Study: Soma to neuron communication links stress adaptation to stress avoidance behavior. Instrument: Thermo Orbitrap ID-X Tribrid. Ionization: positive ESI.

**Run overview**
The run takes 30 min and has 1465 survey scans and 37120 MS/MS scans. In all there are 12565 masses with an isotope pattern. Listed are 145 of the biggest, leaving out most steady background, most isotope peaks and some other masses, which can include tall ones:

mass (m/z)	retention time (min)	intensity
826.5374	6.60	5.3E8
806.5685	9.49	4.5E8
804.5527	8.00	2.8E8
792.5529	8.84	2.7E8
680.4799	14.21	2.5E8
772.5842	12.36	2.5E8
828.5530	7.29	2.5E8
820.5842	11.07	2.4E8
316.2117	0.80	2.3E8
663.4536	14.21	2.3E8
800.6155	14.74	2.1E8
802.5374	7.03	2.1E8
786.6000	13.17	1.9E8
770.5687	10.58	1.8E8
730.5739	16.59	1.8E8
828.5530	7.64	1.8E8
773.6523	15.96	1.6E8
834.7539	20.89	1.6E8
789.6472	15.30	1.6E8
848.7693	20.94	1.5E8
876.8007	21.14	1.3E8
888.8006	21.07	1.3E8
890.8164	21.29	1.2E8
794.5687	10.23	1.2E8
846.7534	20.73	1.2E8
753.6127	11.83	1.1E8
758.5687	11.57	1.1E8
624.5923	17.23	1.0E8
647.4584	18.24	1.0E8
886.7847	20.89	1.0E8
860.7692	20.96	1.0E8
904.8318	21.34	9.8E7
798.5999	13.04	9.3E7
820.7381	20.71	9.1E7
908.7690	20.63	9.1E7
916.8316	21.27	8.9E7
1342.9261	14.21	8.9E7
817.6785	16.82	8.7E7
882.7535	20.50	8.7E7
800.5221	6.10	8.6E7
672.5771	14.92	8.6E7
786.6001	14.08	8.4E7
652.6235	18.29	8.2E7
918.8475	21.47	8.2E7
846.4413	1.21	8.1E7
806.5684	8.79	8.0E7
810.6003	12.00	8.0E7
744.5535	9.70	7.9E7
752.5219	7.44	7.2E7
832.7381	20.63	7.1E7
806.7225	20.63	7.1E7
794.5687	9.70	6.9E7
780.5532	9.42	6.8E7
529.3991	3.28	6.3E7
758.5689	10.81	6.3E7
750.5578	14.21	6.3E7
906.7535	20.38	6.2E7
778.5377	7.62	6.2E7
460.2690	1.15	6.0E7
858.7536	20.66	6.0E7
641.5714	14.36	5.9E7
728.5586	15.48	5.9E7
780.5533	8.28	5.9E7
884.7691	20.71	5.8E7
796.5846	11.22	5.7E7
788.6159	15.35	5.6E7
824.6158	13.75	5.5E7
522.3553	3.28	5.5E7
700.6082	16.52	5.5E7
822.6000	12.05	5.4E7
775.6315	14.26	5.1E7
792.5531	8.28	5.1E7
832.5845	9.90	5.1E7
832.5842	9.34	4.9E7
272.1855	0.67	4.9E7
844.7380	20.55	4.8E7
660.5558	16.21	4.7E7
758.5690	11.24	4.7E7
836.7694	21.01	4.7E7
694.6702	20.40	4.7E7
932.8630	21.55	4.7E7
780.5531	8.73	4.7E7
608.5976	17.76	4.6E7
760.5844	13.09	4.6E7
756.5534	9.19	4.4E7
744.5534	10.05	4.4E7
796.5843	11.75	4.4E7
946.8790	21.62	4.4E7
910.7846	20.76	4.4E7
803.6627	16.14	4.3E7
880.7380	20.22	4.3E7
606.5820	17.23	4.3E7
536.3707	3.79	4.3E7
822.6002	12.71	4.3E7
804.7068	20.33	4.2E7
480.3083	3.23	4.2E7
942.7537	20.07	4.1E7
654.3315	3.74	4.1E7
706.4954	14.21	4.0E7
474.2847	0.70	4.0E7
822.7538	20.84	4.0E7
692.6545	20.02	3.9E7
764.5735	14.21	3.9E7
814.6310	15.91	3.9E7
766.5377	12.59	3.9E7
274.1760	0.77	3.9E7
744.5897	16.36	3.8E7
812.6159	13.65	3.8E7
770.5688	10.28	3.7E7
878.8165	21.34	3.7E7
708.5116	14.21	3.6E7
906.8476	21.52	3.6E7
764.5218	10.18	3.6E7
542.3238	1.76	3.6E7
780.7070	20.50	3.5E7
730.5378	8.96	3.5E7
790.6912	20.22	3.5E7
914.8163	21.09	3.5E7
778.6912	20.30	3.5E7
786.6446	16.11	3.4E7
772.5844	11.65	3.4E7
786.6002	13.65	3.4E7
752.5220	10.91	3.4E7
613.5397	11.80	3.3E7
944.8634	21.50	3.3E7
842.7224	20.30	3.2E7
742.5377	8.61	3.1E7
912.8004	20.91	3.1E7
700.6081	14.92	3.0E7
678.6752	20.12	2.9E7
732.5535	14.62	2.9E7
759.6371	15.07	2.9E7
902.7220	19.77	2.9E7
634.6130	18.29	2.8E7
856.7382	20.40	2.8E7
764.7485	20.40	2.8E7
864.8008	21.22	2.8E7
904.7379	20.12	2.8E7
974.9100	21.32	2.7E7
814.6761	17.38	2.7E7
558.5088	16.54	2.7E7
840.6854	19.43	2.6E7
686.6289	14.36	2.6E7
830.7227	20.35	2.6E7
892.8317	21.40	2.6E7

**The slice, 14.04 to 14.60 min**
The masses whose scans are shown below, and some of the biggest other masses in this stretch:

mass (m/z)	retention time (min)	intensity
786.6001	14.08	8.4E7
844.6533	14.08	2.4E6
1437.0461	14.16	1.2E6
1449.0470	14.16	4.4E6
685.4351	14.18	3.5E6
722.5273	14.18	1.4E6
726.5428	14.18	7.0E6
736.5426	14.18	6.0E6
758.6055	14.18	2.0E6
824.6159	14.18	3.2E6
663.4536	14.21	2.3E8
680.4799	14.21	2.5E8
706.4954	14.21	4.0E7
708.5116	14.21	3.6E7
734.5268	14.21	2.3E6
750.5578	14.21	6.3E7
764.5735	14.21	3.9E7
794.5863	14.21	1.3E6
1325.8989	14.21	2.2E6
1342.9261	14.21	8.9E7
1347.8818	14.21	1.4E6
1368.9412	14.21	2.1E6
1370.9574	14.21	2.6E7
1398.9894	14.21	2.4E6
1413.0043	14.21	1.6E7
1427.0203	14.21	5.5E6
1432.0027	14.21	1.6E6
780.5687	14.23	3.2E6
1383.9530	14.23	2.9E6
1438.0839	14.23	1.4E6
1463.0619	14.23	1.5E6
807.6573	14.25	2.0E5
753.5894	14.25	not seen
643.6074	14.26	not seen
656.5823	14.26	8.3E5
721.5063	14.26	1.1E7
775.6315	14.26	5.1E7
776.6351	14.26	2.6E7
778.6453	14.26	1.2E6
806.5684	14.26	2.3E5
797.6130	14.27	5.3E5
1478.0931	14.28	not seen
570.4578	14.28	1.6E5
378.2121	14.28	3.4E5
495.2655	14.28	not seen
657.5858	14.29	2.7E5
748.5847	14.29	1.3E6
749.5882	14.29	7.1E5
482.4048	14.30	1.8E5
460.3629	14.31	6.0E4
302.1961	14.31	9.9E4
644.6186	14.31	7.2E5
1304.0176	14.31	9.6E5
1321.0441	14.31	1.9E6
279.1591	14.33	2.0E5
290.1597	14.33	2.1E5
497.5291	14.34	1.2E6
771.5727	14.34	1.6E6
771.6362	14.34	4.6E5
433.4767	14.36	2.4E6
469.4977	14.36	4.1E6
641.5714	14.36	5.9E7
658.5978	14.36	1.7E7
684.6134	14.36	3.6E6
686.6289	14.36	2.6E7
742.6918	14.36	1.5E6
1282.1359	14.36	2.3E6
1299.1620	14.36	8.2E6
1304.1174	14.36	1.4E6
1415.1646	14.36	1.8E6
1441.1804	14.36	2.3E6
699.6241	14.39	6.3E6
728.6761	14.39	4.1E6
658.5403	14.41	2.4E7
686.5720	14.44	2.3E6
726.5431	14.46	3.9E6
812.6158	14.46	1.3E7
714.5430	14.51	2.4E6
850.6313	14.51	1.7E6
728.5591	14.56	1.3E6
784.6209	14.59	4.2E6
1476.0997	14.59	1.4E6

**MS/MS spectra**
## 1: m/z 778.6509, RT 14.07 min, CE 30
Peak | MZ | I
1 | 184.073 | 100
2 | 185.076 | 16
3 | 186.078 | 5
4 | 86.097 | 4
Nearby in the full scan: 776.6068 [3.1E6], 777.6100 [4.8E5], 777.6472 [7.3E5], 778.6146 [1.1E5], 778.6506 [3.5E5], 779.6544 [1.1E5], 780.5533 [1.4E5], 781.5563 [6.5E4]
A weak lead: PC O-35:1, C43H86NO7P, [M+NH4]+. The selected precursor is its M+1 isotope peak.

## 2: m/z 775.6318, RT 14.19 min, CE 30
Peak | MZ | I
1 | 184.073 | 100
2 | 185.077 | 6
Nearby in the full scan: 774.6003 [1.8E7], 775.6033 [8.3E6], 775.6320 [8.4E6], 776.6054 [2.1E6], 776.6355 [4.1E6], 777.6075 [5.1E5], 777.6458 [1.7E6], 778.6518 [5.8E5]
Likely the lipid SM 38:1;O3 (C43H88N2O7P, [M]+). The spectrum may be mixed.
Fragment ions: 184.073 C5H15NO4P+

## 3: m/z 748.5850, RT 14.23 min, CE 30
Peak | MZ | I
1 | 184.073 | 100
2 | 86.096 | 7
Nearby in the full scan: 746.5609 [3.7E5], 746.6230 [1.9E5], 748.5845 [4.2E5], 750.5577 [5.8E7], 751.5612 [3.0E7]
[M+H]+ of PC 33:0, C41H82NO8P (rule-based lipid annotation). Sum composition; the individual chains are not resolved.
Fragment ions: 86.096 C5H12N+ | 184.073 C5H15NO4P+

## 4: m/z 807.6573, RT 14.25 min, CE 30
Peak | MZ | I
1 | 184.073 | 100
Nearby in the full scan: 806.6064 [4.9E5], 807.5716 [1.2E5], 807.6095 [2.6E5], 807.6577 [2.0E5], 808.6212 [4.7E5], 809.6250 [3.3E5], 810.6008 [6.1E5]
The ion is C44H92N2O8P+. Class: Glycerophospholipids.
Fragment ions: 184.073 C5H15NO4P+

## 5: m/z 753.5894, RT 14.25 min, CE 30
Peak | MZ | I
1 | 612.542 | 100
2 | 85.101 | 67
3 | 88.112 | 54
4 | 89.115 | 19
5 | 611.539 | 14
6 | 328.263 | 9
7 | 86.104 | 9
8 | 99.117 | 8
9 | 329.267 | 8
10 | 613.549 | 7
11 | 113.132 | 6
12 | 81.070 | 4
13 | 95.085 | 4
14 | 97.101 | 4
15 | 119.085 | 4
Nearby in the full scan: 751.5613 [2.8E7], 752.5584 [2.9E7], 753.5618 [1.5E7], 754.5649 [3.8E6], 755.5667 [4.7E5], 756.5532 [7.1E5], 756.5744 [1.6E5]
By mass alone: 113.132 C8H17+, 99.117 C7H15+, 88.112 C5H14N+, 85.101 C6H13+. Tentative formulas, best first: C43H82N2O6P+ 0.44. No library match.

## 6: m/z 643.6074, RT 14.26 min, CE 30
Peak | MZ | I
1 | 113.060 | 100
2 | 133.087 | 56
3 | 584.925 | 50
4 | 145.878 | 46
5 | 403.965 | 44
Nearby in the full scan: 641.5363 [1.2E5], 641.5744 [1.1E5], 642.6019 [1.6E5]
Ion formula probably C39H80NO5+. The selected precursor is its M+1 isotope peak.

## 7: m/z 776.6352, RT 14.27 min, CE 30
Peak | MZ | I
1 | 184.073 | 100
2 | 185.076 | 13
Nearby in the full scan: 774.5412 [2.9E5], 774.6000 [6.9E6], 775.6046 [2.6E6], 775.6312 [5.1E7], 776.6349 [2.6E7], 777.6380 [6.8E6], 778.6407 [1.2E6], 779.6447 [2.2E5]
Likely the lipid SM 38:1;O3 (C43H88N2O7P, [M]+). The selected precursor is its M+1 isotope peak.

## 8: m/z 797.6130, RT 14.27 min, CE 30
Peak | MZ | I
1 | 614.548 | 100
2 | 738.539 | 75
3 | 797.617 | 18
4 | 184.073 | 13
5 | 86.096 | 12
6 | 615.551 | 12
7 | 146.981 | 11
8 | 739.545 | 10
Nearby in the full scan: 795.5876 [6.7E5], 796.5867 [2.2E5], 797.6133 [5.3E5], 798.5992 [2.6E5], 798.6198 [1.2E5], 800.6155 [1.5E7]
Ion C43H87N2NaO7P+, likely [M+Na]+ of C43H87N2O7P; structure open.
Fragment ions: 86.096 C5H12N+ | 146.981 C2H5NaO4P+ | 738.539 C40H78NNaO7P+ (loss of C3H9N) | 797.617 C43H87N2NaO7P+ precursor

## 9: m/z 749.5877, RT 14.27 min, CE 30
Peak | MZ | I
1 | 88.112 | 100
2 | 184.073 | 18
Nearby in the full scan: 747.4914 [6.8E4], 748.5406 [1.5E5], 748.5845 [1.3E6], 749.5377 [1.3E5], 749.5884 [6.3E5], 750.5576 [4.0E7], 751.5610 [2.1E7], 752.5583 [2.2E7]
[M+H]+ of PC 33:0, C41H82NO8P. The selected precursor is its M+1 isotope peak.

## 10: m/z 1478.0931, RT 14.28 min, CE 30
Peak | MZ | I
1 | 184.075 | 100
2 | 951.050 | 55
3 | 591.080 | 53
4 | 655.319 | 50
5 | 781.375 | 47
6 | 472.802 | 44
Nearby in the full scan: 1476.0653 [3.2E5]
The ion is C82H156N2NaO14P2+. This ion alone may not settle the call. Much of the strong signal is not assigned to this ion.

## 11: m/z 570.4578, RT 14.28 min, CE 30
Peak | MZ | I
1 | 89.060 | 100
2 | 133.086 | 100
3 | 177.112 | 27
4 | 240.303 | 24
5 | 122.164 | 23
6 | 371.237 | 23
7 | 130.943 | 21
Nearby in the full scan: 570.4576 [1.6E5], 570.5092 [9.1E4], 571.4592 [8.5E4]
Ion C29H64NO9+, likely [M+NH4]+ of C29H60O9; structure open. Class: Organooxygen compounds.
Ranked candidates for C29H60O9 [M+NH4]+: 26% CCCCCCCCCCCC(C)OCCOCCOCCOCCOCCOCCOCCOCCO | 14% CCCCCCCCCCCCCOCCOCCOCCOCCOCCOCCOCCOCCO | 4% CCCCCCCCCCC(CC)OCCOCCOCCOCCOCCOCCOCCOCCO (in silico) | 3% CCCCCCC(CCCCCC)OCCOCCOCCOCCOCCOCCOCCOCCO (in silico) | 53% not listed
Fragment ions: 89.060 C4H9O2+ | 133.086 C6H13O3+ | 177.112 C8H17O4+

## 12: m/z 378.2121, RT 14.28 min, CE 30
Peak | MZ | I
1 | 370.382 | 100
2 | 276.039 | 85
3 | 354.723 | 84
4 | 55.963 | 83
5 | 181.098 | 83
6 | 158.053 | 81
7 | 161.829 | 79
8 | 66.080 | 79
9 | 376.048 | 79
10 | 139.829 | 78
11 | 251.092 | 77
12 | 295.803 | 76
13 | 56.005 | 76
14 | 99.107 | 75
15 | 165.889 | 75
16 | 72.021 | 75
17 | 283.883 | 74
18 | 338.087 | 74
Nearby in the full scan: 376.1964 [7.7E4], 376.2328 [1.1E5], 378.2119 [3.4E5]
Ion formula probably C17H32NO8+. A better scan would help confirm this. Much of the strong signal is not assigned to this ion.

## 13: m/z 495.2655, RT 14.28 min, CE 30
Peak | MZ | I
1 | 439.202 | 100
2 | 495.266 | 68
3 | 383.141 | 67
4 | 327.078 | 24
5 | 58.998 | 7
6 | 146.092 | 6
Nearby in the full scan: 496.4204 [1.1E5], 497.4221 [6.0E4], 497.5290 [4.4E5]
The ion is C30H40O4P+. Class: Organic phosphoric acids and derivatives. May be an in-source fragment.
Fragment ions: 327.078 C18H16O4P+ (loss of C12H24) | 383.141 C22H24O4P+ (loss of C8H16) | 439.202 C26H32O4P+ (loss of C4H8) | 495.266 C30H40O4P+ precursor

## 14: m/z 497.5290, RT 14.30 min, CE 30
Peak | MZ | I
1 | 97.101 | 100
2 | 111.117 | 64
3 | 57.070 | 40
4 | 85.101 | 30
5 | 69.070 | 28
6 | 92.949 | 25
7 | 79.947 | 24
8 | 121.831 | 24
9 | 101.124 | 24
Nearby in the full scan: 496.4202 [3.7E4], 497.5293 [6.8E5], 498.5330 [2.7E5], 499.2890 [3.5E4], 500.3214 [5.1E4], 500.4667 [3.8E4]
Tentative formulas, best first: C33H69O2+ 0.89. The first would be C33H68O2 as [M+H]+. If C33H69O2+: peaks explained: 111.117 C8H15+, 97.101 C7H13+, 85.101 C6H13+, 69.070 C5H9+, 57.070 C4H9+. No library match.

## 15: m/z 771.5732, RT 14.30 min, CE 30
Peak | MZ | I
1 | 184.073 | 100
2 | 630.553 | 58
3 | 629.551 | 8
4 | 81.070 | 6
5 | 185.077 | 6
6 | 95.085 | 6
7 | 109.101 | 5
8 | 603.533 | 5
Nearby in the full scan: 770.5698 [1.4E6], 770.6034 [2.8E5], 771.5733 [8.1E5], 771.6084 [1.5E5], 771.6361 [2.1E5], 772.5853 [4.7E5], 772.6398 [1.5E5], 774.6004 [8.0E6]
The ion is C43H81NO8P+. The selected precursor is its M+1 isotope peak.

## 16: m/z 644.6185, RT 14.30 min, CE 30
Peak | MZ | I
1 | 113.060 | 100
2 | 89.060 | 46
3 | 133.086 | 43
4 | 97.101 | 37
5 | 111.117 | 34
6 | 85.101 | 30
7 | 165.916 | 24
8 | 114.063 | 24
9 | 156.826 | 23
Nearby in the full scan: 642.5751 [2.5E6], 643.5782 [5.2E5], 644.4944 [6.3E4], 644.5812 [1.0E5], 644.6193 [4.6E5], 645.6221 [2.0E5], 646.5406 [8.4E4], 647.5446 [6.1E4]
By mass alone: 133.086 C6H13O3+, 113.060 C6H9O2+, 111.117 C8H15+, 97.101 C7H13+, 89.060 C4H9O2+, 85.101 C6H13+. Often a marker: 133.086 (polyethylene glycol unit), 89.060 (polyethylene glycol unit); isomers are possible. No formula scored well. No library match.

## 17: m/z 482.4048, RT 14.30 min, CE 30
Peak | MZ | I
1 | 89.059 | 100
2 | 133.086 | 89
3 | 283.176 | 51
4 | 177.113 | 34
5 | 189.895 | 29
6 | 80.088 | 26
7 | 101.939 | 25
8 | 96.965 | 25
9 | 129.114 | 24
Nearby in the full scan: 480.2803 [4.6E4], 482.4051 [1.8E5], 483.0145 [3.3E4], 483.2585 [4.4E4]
The ion is C25H56NO7+.

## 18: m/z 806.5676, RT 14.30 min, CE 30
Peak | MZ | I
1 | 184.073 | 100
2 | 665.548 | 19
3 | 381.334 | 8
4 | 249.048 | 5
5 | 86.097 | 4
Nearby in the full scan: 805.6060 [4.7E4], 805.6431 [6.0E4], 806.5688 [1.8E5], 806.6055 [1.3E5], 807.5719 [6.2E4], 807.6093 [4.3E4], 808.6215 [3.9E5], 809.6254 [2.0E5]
Ion formula probably C46H81NO8P+.
Fragment ions: 86.097 C5H12N+ | 184.073 C5H15NO4P+ | 381.334 C24H45O3+ | 665.548 C44H73O4+ (loss of C2H8NO4P)

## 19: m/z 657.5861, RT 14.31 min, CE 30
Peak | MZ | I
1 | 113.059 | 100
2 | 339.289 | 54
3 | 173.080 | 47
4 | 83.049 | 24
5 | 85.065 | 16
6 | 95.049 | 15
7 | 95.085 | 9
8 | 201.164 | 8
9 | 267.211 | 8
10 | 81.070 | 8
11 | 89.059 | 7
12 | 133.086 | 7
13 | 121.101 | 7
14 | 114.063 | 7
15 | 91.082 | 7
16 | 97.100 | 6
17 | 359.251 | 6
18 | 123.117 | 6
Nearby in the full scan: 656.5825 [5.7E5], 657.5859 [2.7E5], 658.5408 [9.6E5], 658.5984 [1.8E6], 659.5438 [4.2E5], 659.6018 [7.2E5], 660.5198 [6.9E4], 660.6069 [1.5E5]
Ion C39H78NO6+, likely [M+NH4]+ of C39H74O6; structure open. The selected precursor is its M+1 isotope peak.

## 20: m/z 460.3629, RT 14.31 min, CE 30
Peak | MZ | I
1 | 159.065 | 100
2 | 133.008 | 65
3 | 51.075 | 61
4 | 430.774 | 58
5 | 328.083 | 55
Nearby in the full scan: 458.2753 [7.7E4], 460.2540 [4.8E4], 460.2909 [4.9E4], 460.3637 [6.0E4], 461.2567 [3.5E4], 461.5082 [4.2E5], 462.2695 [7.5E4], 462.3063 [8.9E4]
The ion is C25H50NO6+. A better scan would help confirm this. Much of the strong signal is not assigned to this ion. The spectrum may be mixed.

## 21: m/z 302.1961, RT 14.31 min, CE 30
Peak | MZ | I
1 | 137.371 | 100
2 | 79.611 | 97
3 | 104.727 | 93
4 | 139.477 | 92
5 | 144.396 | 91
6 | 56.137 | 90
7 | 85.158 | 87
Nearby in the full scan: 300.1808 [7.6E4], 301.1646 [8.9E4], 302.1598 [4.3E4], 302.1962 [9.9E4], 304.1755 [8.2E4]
Ion formula probably C15H28NO5+. A better scan would help confirm this. Much of the strong signal is not assigned to this ion.

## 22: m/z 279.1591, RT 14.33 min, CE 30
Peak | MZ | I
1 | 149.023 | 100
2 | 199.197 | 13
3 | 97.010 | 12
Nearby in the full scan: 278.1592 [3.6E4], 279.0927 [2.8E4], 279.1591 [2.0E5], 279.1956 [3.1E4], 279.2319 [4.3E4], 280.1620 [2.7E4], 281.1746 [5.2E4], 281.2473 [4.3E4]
Ion C16H23O4+, likely [M+H]+ of C16H22O4; structure open. Class: Benzene and substituted derivatives.
Ranked candidates for C16H22O4 [M+H]+: 34% Dibutyl phthalate, CCCCOC(=O)c1ccccc1C(=O)OCCCC | 4% Diisobutyl phthalate, CC(C)COC(=O)c1ccccc1C(=O)OCC(C)C | 4% Octyl hydrogen phthalate, CCCCCCCCOC(=O)c1ccccc1C(=O)O | 58% not listed
Fragment ions: 149.023 C8H5O3+ (loss of C8H18O)

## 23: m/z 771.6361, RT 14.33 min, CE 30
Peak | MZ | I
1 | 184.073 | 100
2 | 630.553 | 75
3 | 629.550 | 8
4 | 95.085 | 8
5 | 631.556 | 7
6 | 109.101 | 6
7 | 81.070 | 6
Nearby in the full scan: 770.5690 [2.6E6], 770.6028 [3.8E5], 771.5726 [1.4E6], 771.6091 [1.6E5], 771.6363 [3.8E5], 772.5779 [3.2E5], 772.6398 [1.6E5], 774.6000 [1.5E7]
By mass alone: 109.101 C8H13+, 95.085 C7H11+, 81.070 C6H9+. No formula scored well. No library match. The spectrum may be mixed.

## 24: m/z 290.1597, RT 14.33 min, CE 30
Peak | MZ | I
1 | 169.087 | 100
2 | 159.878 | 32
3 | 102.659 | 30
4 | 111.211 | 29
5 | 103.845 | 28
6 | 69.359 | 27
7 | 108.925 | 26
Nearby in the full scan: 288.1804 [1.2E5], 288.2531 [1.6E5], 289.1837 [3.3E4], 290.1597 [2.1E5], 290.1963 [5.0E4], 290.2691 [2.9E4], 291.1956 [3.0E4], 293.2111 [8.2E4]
The ion is C13H24NO6+. A better scan would help confirm this. Much of the strong signal is not assigned to this ion.

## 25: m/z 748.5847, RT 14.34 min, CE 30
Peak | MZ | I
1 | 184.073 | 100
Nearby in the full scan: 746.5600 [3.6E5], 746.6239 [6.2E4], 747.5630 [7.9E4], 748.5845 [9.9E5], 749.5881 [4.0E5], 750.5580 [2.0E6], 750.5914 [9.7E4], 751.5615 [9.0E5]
Ion C41H83NO8P+, likely [M+H]+ of C41H82NO8P; structure open. Class: Glycerophospholipids.
Fragment ions: 184.073 C5H15NO4P+

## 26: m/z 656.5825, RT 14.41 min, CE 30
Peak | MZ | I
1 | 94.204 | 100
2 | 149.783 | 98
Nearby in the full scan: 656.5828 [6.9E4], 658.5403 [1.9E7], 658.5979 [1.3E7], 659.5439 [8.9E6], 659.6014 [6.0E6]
Ion formula probably C39H78NO6+. A better scan would help confirm this. Much of the strong signal is not assigned to this ion.

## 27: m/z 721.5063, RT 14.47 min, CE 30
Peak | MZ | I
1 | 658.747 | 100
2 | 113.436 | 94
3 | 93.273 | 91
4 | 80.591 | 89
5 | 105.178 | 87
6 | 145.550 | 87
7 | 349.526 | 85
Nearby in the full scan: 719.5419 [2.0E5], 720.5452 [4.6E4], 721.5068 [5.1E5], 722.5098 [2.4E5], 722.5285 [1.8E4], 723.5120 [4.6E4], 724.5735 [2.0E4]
Ion formula probably C44H70N2O4P+. This ion alone may not settle the call. Much of the strong signal is not assigned to this ion.

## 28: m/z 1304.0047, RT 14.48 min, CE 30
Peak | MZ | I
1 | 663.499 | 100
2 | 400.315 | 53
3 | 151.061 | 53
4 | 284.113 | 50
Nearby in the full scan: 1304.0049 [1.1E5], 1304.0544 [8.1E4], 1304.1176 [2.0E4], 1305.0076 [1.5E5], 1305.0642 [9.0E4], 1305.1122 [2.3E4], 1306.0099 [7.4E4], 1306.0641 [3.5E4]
Ion formula probably C82H136NaO10+. This ion alone may not settle the call.

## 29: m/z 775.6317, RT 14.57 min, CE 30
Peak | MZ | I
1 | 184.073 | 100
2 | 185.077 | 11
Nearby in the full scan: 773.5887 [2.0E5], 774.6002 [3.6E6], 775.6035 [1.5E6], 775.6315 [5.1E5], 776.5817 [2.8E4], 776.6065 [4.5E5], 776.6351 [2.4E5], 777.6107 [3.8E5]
Likely the lipid SM 38:1;O3 (C43H88N2O7P, [M]+). The spectrum may be mixed.
Fragment ions: 184.073 C5H15NO4P+

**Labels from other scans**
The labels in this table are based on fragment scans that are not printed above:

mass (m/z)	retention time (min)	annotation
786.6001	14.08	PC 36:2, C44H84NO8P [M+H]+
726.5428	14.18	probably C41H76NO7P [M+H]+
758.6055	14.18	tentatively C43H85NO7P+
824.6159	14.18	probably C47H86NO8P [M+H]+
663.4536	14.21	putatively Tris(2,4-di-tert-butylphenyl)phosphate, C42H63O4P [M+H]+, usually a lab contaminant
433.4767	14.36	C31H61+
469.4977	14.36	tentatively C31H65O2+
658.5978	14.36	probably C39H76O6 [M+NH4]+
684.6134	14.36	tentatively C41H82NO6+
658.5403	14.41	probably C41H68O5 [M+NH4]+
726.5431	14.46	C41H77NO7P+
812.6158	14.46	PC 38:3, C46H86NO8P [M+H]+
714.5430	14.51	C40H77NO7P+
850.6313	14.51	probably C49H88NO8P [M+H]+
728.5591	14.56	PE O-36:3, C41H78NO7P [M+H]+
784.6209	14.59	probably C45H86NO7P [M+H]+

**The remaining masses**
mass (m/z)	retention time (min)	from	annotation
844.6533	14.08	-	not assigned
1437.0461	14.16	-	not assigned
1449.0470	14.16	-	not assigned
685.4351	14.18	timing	probably [M+Na]+ of the molecule that gives 663.4536 (putatively Tris(2,4-di-tert-butylphenyl)phosphate), usually a lab contaminant
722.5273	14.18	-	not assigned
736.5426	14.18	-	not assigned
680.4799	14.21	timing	probably [M+NH4]+ of the molecule that gives 663.4536 (putatively Tris(2,4-di-tert-butylphenyl)phosphate), usually a lab contaminant
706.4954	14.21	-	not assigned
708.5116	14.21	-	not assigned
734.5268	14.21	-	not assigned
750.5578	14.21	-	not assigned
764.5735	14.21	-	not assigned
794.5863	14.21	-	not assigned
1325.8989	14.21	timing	probably [2M+H]+ of the molecule that gives 663.4536 (putatively Tris(2,4-di-tert-butylphenyl)phosphate), usually a lab contaminant
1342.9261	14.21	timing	probably [2M+NH4]+ of the molecule that gives 663.4536 (putatively Tris(2,4-di-tert-butylphenyl)phosphate), usually a lab contaminant
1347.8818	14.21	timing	probably [2M+Na]+ of the molecule that gives 663.4536 (putatively Tris(2,4-di-tert-butylphenyl)phosphate), usually a lab contaminant
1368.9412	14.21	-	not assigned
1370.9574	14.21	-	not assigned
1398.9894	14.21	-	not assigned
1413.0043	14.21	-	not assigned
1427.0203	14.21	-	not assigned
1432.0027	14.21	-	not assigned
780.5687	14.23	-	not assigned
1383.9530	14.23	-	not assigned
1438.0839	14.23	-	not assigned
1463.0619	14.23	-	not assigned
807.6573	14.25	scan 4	C44H92N2O8P+
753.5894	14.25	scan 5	not assigned
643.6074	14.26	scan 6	perhaps an isotope peak of C39H80NO5+ (not in the survey scan, so doubtful)
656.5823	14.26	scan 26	tentatively C39H78NO6+ (the spectrum may be mixed)
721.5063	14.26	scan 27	tentatively C44H70N2O4P+ (the spectrum may be mixed)
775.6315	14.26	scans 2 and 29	likely SM 38:1;O3, C43H88N2O7P [M]+ (the spectrum may be mixed)
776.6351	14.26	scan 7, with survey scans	probably an isotope peak of 775.6315
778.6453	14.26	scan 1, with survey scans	probably an isotope peak of 775.6315
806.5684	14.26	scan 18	tentatively C46H81NO8P+
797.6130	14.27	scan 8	probably C43H87N2O7P [M+Na]+
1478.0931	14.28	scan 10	probably C82H156N2NaO14P2+ (the spectrum may be mixed) (not in the survey scan, so doubtful)
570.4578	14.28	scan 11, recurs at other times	probably C29H60O9 [M+NH4]+ (perhaps background, or a peak's tail)
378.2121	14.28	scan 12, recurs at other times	tentatively C17H32NO8+ (the spectrum may be mixed) (perhaps background, or a peak's tail)
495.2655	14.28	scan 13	C30H40O4P+ (not in the survey scan, so doubtful)
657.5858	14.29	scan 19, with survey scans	probably an isotope peak of 656.5823
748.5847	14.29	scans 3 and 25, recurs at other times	PC 33:0, C41H82NO8P [M+H]+ (perhaps background, or a peak's tail)
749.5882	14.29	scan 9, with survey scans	probably an isotope peak of 748.5847
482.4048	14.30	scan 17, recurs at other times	C25H56NO7+ (perhaps background, or a peak's tail)
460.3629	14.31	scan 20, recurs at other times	probably C25H50NO6+ (the spectrum may be mixed) (perhaps background, or a peak's tail)
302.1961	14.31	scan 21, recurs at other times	tentatively C15H28NO5+ (the spectrum may be mixed) (perhaps background, or a peak's tail)
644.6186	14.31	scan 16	not assigned
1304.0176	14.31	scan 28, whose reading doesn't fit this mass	not assigned
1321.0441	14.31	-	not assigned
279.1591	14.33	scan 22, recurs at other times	probably C16H22O4 [M+H]+ (perhaps background, or a peak's tail)
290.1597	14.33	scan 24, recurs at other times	probably C13H24NO6+ (the spectrum may be mixed) (perhaps background, or a peak's tail)
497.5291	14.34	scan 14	not assigned
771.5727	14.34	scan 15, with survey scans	probably an isotope peak of 770.5690
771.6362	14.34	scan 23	not assigned
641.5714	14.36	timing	probably [M+H]+ of the molecule that gives 658.5978 (C39H76O6)
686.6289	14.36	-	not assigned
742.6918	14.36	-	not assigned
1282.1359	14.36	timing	probably [2M+H]+ of the molecule that gives 658.5978 (C39H76O6)
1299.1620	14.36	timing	probably [2M+NH4]+ of the molecule that gives 658.5978 (C39H76O6)
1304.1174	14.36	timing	probably [2M+Na]+ of the molecule that gives 658.5978 (C39H76O6)
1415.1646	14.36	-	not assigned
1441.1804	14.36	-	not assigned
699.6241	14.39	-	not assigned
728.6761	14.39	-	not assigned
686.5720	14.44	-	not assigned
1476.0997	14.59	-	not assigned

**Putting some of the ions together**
- At 14.21 min, 6 masses probably come from one molecule, putatively Tris(2,4-di-tert-butylphenyl)phosphate (C42H63O4P), usually a lab contaminant: 663.4536 [M+H]+, 685.4351 [M+Na]+, 680.4799 [M+NH4]+, 1325.8989 [2M+H]+, 1347.8818 [2M+Na]+ and 1342.9261 [2M+NH4]+.
- At 14.36 min, 5 masses probably come from one molecule, C39H76O6: 658.5978 [M+NH4]+, 641.5714 [M+H]+, 1282.1359 [2M+H]+, 1304.1174 [2M+Na]+ and 1299.1620 [2M+NH4]+.